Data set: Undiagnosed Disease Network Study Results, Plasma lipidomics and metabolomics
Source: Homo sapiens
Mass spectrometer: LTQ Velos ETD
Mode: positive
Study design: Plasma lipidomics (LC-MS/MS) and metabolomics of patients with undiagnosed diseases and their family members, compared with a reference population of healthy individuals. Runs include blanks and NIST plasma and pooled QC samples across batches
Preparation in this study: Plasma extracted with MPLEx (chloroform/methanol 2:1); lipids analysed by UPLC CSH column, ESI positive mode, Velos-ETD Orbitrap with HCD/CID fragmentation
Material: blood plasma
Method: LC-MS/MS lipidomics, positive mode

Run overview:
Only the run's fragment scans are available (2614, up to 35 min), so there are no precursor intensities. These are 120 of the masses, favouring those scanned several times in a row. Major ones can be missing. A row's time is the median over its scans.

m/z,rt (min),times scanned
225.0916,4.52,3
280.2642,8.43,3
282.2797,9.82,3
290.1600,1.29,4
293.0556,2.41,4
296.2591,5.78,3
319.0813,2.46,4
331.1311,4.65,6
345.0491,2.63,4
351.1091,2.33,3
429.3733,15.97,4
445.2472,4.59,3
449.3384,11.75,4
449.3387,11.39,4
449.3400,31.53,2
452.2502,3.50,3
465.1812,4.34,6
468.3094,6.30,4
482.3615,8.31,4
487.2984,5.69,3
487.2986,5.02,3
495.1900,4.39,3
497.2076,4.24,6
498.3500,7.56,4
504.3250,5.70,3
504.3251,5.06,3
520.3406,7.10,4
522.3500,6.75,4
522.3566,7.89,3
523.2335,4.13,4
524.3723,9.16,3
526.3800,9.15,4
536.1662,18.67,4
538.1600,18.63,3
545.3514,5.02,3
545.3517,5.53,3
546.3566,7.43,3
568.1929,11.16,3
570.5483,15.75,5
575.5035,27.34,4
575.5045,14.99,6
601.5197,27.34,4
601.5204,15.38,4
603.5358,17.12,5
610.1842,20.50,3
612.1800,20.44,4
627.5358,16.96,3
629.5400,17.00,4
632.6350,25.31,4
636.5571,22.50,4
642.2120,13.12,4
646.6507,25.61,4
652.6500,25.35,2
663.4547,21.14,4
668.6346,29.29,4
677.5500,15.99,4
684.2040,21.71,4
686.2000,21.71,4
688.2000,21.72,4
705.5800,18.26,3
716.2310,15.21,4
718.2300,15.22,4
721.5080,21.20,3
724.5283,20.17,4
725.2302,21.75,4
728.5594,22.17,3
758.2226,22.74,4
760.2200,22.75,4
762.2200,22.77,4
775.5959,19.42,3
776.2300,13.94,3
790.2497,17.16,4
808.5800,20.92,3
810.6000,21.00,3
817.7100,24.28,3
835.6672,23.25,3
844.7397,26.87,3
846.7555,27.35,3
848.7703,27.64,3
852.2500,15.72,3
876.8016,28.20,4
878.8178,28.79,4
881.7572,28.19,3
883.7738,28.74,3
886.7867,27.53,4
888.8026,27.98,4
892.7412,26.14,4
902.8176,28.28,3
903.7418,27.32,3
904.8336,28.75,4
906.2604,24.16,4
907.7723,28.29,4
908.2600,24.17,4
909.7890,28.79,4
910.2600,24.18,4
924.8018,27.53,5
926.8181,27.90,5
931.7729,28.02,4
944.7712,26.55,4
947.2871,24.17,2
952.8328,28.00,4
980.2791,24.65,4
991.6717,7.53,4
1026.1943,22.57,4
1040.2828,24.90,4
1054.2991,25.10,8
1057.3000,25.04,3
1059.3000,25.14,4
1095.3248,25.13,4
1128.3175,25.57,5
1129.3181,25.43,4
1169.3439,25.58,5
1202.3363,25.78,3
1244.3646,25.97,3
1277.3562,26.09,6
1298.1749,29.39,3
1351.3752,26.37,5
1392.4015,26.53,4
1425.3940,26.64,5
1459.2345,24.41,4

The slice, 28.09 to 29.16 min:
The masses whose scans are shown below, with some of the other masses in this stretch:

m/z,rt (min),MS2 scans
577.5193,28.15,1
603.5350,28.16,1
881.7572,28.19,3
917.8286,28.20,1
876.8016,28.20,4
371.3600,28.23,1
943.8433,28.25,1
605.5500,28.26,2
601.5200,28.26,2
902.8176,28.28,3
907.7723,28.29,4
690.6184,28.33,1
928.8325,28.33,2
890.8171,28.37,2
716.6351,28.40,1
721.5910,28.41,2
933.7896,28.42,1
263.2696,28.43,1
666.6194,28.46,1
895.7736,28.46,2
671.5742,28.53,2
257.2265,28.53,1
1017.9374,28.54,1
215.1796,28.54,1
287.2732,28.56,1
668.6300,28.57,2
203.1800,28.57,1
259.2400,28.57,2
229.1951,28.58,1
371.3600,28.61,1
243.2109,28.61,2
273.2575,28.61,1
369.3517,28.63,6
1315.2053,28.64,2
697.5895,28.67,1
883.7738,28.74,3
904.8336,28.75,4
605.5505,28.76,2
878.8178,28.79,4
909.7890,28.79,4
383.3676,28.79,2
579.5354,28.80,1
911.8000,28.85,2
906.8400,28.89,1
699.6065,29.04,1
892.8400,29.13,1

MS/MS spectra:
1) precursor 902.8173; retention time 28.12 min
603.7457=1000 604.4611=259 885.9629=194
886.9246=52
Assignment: Ion formula C57H108NO6+; adduct and structure open. A better scan would help confirm this.

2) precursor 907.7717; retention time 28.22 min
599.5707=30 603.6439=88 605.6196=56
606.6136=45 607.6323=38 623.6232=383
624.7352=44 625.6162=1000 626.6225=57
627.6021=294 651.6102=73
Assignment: C57H104NaO6+; most likely C57H104O6 as [M+Na]+. No structure assigned. A better scan would help confirm this.
Fragment ions:
603.6439 = C42H83O+
625.6162 = C40H81O4+

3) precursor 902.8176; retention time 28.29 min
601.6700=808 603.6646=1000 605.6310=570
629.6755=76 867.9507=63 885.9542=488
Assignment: Appears at about the same time as scan 2, and together they fit one molecule, C57H104O6, as [M+Na]+ there and [M+NH4]+ here. The ion is then C57H108NO6+.

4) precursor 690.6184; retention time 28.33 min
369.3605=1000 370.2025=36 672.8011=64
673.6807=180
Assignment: Tentative composition C47H80NO2+. A better scan would help confirm this.

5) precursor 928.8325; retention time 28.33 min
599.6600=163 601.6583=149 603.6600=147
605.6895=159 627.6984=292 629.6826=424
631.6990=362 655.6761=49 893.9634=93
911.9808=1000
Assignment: Tentative composition C59H110NO6+. A better scan would help confirm this.

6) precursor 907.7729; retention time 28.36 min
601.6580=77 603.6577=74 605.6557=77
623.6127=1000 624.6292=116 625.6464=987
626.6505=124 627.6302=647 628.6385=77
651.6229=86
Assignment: C57H104NaO6+; most likely C57H104O6 as [M+Na]+. No structure assigned. A better scan would help confirm this.
Fragment ions:
627.6302 = C40H83O4+

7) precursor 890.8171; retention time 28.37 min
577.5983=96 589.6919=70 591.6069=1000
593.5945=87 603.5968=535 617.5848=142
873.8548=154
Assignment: Ion formula C56H108NO6+; adduct and structure open. Likely class: Glycerolipids. A better scan would help confirm this.
Fragment ions:
591.6069 = C40H79O2+
617.5848 = C41H77O3+

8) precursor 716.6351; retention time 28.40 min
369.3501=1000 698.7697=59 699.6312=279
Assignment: Tentative composition C49H82NO2+.

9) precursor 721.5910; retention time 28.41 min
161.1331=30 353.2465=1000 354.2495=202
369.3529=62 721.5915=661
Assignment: A weak lead: CE 22:5, C49H78O2, [M+Na]+.
Fragment ions:
369.3529 = C27H45+
721.5915 = C49H78NaO2+ precursor

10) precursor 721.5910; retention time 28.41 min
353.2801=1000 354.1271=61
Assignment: Tentative composition C49H78NaO2+. A better scan would help confirm this.

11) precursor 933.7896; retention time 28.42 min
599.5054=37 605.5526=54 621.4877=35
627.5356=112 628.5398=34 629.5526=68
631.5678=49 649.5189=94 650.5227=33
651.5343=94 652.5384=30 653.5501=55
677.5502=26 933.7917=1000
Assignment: Tentative composition C59H106NaO6+.
Fragment ions:
621.4877 = C39H66NaO4+
649.5189 = C41H70NaO4+
677.5502 = C43H74NaO4+
933.7917 = C59H106NaO6+ precursor

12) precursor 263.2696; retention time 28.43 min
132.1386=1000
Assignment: Tentative composition C14H35N2O2+.
Fragment ions:
132.1386 = C7H18NO+

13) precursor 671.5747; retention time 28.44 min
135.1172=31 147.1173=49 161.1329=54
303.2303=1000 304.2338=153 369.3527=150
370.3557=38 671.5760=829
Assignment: A weak lead: CE 18:2, C45H76O2, [M+Na]+.
Fragment ions:
147.1173 = C11H15+
161.1329 = C12H17+
303.2303 = C18H32NaO2+
369.3527 = C27H45+
671.5760 = C45H76NaO2+ precursor

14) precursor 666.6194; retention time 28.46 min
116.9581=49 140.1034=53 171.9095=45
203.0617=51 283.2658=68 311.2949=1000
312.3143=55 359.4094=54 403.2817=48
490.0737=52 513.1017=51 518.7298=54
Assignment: Appears at about the same time as scan 13, and together they fit one molecule, C45H76O2, as [M+Na]+ there and [M+NH4]+ here. Likely the lipid CE 18:2 (C45H76O2, [M+NH4]+). A better scan would help confirm this.
Fragment ions:
311.2949 = C20H39O2+

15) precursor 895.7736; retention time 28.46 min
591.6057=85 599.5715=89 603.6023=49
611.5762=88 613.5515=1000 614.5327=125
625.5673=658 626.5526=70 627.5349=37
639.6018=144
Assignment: C56H104NaO6+; most likely C56H104O6 as [M+Na]+. No structure assigned. Likely class: Glycerolipids. A better scan would help confirm this.
Fragment ions:
591.6057 = C40H79O2+
613.5515 = C39H74NaO3+

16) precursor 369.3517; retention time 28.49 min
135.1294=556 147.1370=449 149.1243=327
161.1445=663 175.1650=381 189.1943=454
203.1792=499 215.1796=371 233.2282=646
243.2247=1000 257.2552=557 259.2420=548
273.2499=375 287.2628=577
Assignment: Ion formula C27H45+; adduct and structure open. A better scan would help confirm this. Some main peaks are unassigned, so the spectrum may be mixed.

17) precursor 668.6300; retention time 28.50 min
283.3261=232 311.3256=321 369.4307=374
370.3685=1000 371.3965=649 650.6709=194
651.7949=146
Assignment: Tentative composition C45H80NO2+. The selected precursor is its M+2 isotope peak.

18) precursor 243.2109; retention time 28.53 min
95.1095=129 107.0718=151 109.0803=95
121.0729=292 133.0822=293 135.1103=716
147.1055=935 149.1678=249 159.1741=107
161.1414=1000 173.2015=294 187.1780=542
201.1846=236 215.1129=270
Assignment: Ion formula C18H27+; adduct and structure open. A better scan would help confirm this. Some main peaks are unassigned, so the spectrum may be mixed.

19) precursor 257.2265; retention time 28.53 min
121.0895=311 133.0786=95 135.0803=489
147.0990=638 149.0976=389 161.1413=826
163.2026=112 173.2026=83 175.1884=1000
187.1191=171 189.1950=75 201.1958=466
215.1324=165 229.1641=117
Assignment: Ion formula C19H29+; adduct and structure open. A better scan would help confirm this. Some main peaks are unassigned, so the spectrum may be mixed.

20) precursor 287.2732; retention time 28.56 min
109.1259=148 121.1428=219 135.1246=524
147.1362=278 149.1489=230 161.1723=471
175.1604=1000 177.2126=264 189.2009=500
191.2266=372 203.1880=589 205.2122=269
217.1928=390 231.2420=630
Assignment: Ion formula C21H35+; adduct and structure open. A better scan would help confirm this. Some main peaks are unassigned, so the spectrum may be mixed.

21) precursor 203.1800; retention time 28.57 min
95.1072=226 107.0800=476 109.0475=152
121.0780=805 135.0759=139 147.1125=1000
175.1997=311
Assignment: Tentative composition C15H23+. A better scan would help confirm this. Some main peaks are unassigned, so the spectrum may be mixed.

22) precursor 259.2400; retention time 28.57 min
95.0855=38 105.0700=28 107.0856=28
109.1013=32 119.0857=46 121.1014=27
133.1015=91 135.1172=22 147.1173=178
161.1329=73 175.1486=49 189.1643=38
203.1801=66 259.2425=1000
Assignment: Small ions: 109.1013 C8H13+, 95.0855 C7H11+.

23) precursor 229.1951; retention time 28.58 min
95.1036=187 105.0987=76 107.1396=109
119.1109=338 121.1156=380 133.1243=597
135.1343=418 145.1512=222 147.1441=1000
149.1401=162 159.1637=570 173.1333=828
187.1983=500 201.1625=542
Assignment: Mass differences fit C4H8 to 173.1333. Small ions: 173.1333 C13H17+.

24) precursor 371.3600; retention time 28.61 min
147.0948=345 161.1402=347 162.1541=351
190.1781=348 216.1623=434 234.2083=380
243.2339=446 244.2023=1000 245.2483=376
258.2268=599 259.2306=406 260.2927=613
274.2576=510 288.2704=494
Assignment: Small ions: 161.1402 C6H17N4O+.

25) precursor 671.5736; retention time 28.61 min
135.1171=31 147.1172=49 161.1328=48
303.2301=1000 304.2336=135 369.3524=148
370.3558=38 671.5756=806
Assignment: Appears at about the same time as scan 14, and together they fit one molecule, C45H76O2, as [M+NH4]+ there and [M+Na]+ here. A weak lead: CE 18:2, C45H76O2, [M+Na]+.
Fragment ions:
147.1172 = C11H15+
161.1328 = C12H17+
303.2301 = C18H32NaO2+
369.3524 = C27H45+
671.5756 = C45H76NaO2+ precursor

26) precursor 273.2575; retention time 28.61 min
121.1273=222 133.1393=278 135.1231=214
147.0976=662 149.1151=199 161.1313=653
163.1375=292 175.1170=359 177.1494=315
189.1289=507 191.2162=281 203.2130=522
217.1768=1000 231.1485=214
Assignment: Tentative composition C20H33+. A better scan would help confirm this. Some main peaks are unassigned, so the spectrum may be mixed.

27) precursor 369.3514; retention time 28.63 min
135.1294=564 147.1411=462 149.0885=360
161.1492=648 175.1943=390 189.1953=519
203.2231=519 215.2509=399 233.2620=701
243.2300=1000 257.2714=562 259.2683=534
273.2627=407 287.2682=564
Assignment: Ion formula C27H45+; adduct and structure open. A better scan would help confirm this. Some main peaks are unassigned, so the spectrum may be mixed.

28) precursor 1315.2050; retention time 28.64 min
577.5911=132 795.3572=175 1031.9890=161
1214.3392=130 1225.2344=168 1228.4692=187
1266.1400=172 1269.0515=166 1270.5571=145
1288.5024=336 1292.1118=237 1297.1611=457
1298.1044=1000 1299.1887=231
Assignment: Ion formula C90H156NO4+; adduct and structure open. This ion alone may not settle the call. Some main peaks are unassigned, so the spectrum may be mixed.

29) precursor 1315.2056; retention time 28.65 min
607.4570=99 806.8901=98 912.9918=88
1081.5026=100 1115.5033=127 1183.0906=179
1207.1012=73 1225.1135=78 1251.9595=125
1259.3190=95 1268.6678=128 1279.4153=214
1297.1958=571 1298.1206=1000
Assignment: Ion formula C90H156NO4+; adduct and structure open. This ion alone may not settle the call.

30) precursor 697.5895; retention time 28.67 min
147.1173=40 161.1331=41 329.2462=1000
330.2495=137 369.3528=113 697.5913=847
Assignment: C47H78NaO2+; most likely C47H78O2 as [M+Na]+. No structure assigned.
Fragment ions:
147.1173 = C11H15+
161.1331 = C12H17+
329.2462 = C20H34NaO2+
369.3528 = C27H45+
697.5913 = C47H78NaO2+ precursor

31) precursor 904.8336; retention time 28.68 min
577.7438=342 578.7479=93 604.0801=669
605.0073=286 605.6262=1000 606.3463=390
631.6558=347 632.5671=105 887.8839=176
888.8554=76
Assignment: C57H110NO6+; most likely C57H106O6 as [M+NH4]+. No structure assigned.

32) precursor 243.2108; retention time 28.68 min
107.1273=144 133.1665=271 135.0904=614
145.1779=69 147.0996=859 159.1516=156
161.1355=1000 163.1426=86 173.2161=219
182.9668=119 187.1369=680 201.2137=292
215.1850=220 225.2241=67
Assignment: Ion formula C18H27+; adduct and structure open. A better scan would help confirm this. Some main peaks are unassigned, so the spectrum may be mixed.

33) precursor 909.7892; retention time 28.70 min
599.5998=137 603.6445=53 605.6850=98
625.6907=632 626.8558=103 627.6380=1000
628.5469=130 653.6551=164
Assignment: Appears at about the same time as scan 31, and together they fit one molecule, C57H106O6, as [M+NH4]+ there and [M+Na]+ here. The ion is then C57H106NaO6+.

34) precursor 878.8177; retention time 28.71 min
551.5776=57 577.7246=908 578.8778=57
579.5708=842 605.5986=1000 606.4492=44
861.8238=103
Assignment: Tentative composition C55H108NO6+.

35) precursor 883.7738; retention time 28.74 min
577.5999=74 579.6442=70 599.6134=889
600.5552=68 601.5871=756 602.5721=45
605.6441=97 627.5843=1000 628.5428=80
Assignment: Ion formula C55H104NaO6+; adduct and structure open. A better scan would help confirm this.

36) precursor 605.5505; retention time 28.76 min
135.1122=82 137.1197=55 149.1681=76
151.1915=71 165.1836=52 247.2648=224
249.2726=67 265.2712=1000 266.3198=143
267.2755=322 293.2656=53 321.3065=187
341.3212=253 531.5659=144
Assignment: Ion formula C39H73O4+; adduct and structure open. A better scan would help confirm this.

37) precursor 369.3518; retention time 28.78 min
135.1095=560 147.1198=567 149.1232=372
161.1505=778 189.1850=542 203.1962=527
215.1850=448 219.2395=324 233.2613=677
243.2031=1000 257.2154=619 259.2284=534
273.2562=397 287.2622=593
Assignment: Tentative composition C27H45+. A better scan would help confirm this. Some main peaks are unassigned, so the spectrum may be mixed.

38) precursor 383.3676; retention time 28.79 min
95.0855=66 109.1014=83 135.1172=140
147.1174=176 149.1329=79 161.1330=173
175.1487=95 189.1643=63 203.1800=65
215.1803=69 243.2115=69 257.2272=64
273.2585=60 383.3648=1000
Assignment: Formula candidates: C28H47+, score 0.87. Assuming C28H47+: peaks explained: 273.2585 C20H33+, 257.2272 C19H29+, 243.2115 C18H27+, 215.1803 C16H23+, 203.1800 C15H23+, 189.1643 C14H21+, 175.1487 C13H19+, 161.1330 C12H17+, 149.1329 C11H17+, 147.1174 C11H15+, 135.1172 C10H15+, 109.1014 C8H13+, 95.0855 C7H11+.

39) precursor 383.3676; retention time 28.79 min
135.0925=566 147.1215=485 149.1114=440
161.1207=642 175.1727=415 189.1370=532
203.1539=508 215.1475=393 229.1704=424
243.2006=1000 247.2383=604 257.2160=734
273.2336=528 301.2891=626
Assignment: Ion formula C28H47+; adduct and structure open. A better scan would help confirm this. Some main peaks are unassigned, so the spectrum may be mixed.

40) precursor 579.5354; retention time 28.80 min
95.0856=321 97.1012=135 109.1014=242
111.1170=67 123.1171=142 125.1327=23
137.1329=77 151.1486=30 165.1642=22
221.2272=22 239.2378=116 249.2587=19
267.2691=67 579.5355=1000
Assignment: Tentative composition C37H71O4+.
Fragment ions:
95.0856 = C7H11+
97.1012 = C7H13+
109.1014 = C8H13+
111.1170 = C8H15+
123.1171 = C9H15+
125.1327 = C9H17+
137.1329 = C10H17+
151.1486 = C11H19+
165.1642 = C12H21+
221.2272 = C16H29+
239.2378 = C16H31O+
249.2587 = C18H33+
267.2691 = C18H35O+
579.5355 = C37H71O4+ precursor

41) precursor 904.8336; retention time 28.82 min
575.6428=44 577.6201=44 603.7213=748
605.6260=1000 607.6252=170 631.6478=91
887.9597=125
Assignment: Tentative composition C57H110NO6+.
Fragment ions:
605.6260 = C41H81O2+

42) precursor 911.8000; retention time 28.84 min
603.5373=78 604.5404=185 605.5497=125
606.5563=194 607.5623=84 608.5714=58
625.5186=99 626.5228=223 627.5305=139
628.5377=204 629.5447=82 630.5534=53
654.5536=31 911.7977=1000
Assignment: Unassigned.

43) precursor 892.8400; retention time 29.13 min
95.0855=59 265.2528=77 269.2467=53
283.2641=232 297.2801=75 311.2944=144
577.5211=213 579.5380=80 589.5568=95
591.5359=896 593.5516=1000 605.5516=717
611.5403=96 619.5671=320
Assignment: C56H110NO6+; most likely C56H106O6 as [M+NH4]+. No structure assigned.
Fragment ions:
95.0855 = C7H11+
265.2528 = C18H33O+
269.2467 = C17H33O2+
283.2641 = C18H35O2+
297.2801 = C19H37O2+
311.2944 = C20H39O2+
577.5211 = C37H69O4+
579.5380 = C37H71O4+
589.5568 = C39H73O3+
591.5359 = C38H71O4+
593.5516 = C38H73O4+
605.5516 = C39H73O4+
619.5671 = C40H75O4+

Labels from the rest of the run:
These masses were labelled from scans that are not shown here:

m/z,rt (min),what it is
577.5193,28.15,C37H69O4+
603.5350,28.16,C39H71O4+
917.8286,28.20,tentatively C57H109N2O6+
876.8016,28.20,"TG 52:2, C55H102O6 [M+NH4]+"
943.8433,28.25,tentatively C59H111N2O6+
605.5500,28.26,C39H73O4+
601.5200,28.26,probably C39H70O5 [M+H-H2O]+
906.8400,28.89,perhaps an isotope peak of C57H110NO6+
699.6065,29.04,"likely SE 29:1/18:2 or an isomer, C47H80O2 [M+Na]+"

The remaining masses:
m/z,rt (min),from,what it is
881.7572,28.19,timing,probably [M+Na]+ of the molecule that gives 876.8016 (TG 52:2)
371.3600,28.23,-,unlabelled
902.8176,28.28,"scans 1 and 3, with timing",probably [M+NH4]+ of the molecule that gives 907.7723 (C57H104O6)
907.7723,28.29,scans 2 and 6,probably C57H104O6 [M+Na]+
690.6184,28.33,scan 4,tentatively C47H80NO2+
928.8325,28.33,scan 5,tentatively C59H110NO6+
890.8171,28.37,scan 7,probably C56H108NO6+
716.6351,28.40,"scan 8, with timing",probably [M+NH4]+ of the molecule that gives 721.5910 (tentatively CE 22:5)
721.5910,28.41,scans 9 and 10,"tentatively CE 22:5, C49H78O2 [M+Na]+"
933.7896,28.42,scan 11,tentatively C59H106NaO6+
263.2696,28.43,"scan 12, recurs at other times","tentatively C14H35N2O2+ (perhaps background, or a peak's tail)"
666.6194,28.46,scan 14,"likely CE 18:2, C45H76O2 [M+NH4]+"
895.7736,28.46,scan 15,probably C56H104O6 [M+Na]+
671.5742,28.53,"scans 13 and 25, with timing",probably [M+Na]+ of the molecule that gives 666.6194 (likely CE 18:2)
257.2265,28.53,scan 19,probably C19H29+ (the spectrum may be mixed)
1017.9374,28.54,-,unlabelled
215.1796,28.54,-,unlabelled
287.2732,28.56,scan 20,probably C21H35+ (the spectrum may be mixed)
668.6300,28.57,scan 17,perhaps an isotope peak of C45H80NO2+
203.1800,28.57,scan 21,tentatively C15H23+ (the spectrum may be mixed)
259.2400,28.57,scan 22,unlabelled
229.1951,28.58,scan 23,unlabelled
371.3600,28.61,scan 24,unlabelled
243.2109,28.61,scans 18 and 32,probably C18H27+ (the spectrum may be mixed)
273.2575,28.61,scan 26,tentatively C20H33+ (the spectrum may be mixed)
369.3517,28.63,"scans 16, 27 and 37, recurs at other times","probably C27H45+ (the spectrum may be mixed) (perhaps background, or a peak's tail)"
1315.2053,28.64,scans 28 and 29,probably C90H156NO4+ (the spectrum may be mixed)
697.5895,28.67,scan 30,probably C47H78O2 [M+Na]+
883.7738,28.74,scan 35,probably C55H104NaO6+
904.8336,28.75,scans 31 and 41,probably C57H106O6 [M+NH4]+
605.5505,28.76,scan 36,probably C39H73O4+
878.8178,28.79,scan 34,tentatively C55H108NO6+
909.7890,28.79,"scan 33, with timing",probably [M+Na]+ of the molecule that gives 904.8336 (C57H106O6)
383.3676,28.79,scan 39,probably C28H47+ (the spectrum may be mixed)
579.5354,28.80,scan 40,tentatively C37H71O4+
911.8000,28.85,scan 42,unlabelled
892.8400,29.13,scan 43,probably C56H106O6 [M+NH4]+

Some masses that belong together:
- At 28.20 min, 2 masses probably come from one molecule, TG 52:2 (C55H102O6): 876.8016 [M+NH4]+ and 881.7572 [M+Na]+.
- At 28.29 min, 2 masses probably come from one molecule, C57H104O6: 907.7723 [M+Na]+ and 902.8176 [M+NH4]+.
- At 28.41 min, 2 masses probably come from one molecule, tentatively CE 22:5 (C49H78O2): 721.5910 [M+Na]+ and 716.6351 [M+NH4]+.
- At 28.46 min, 2 masses probably come from one molecule, likely CE 18:2 (C45H76O2): 666.6194 [M+NH4]+ and 671.5742 [M+Na]+.
- At 28.75 min, 2 masses probably come from one molecule, C57H106O6: 904.8336 [M+NH4]+ and 909.7890 [M+Na]+.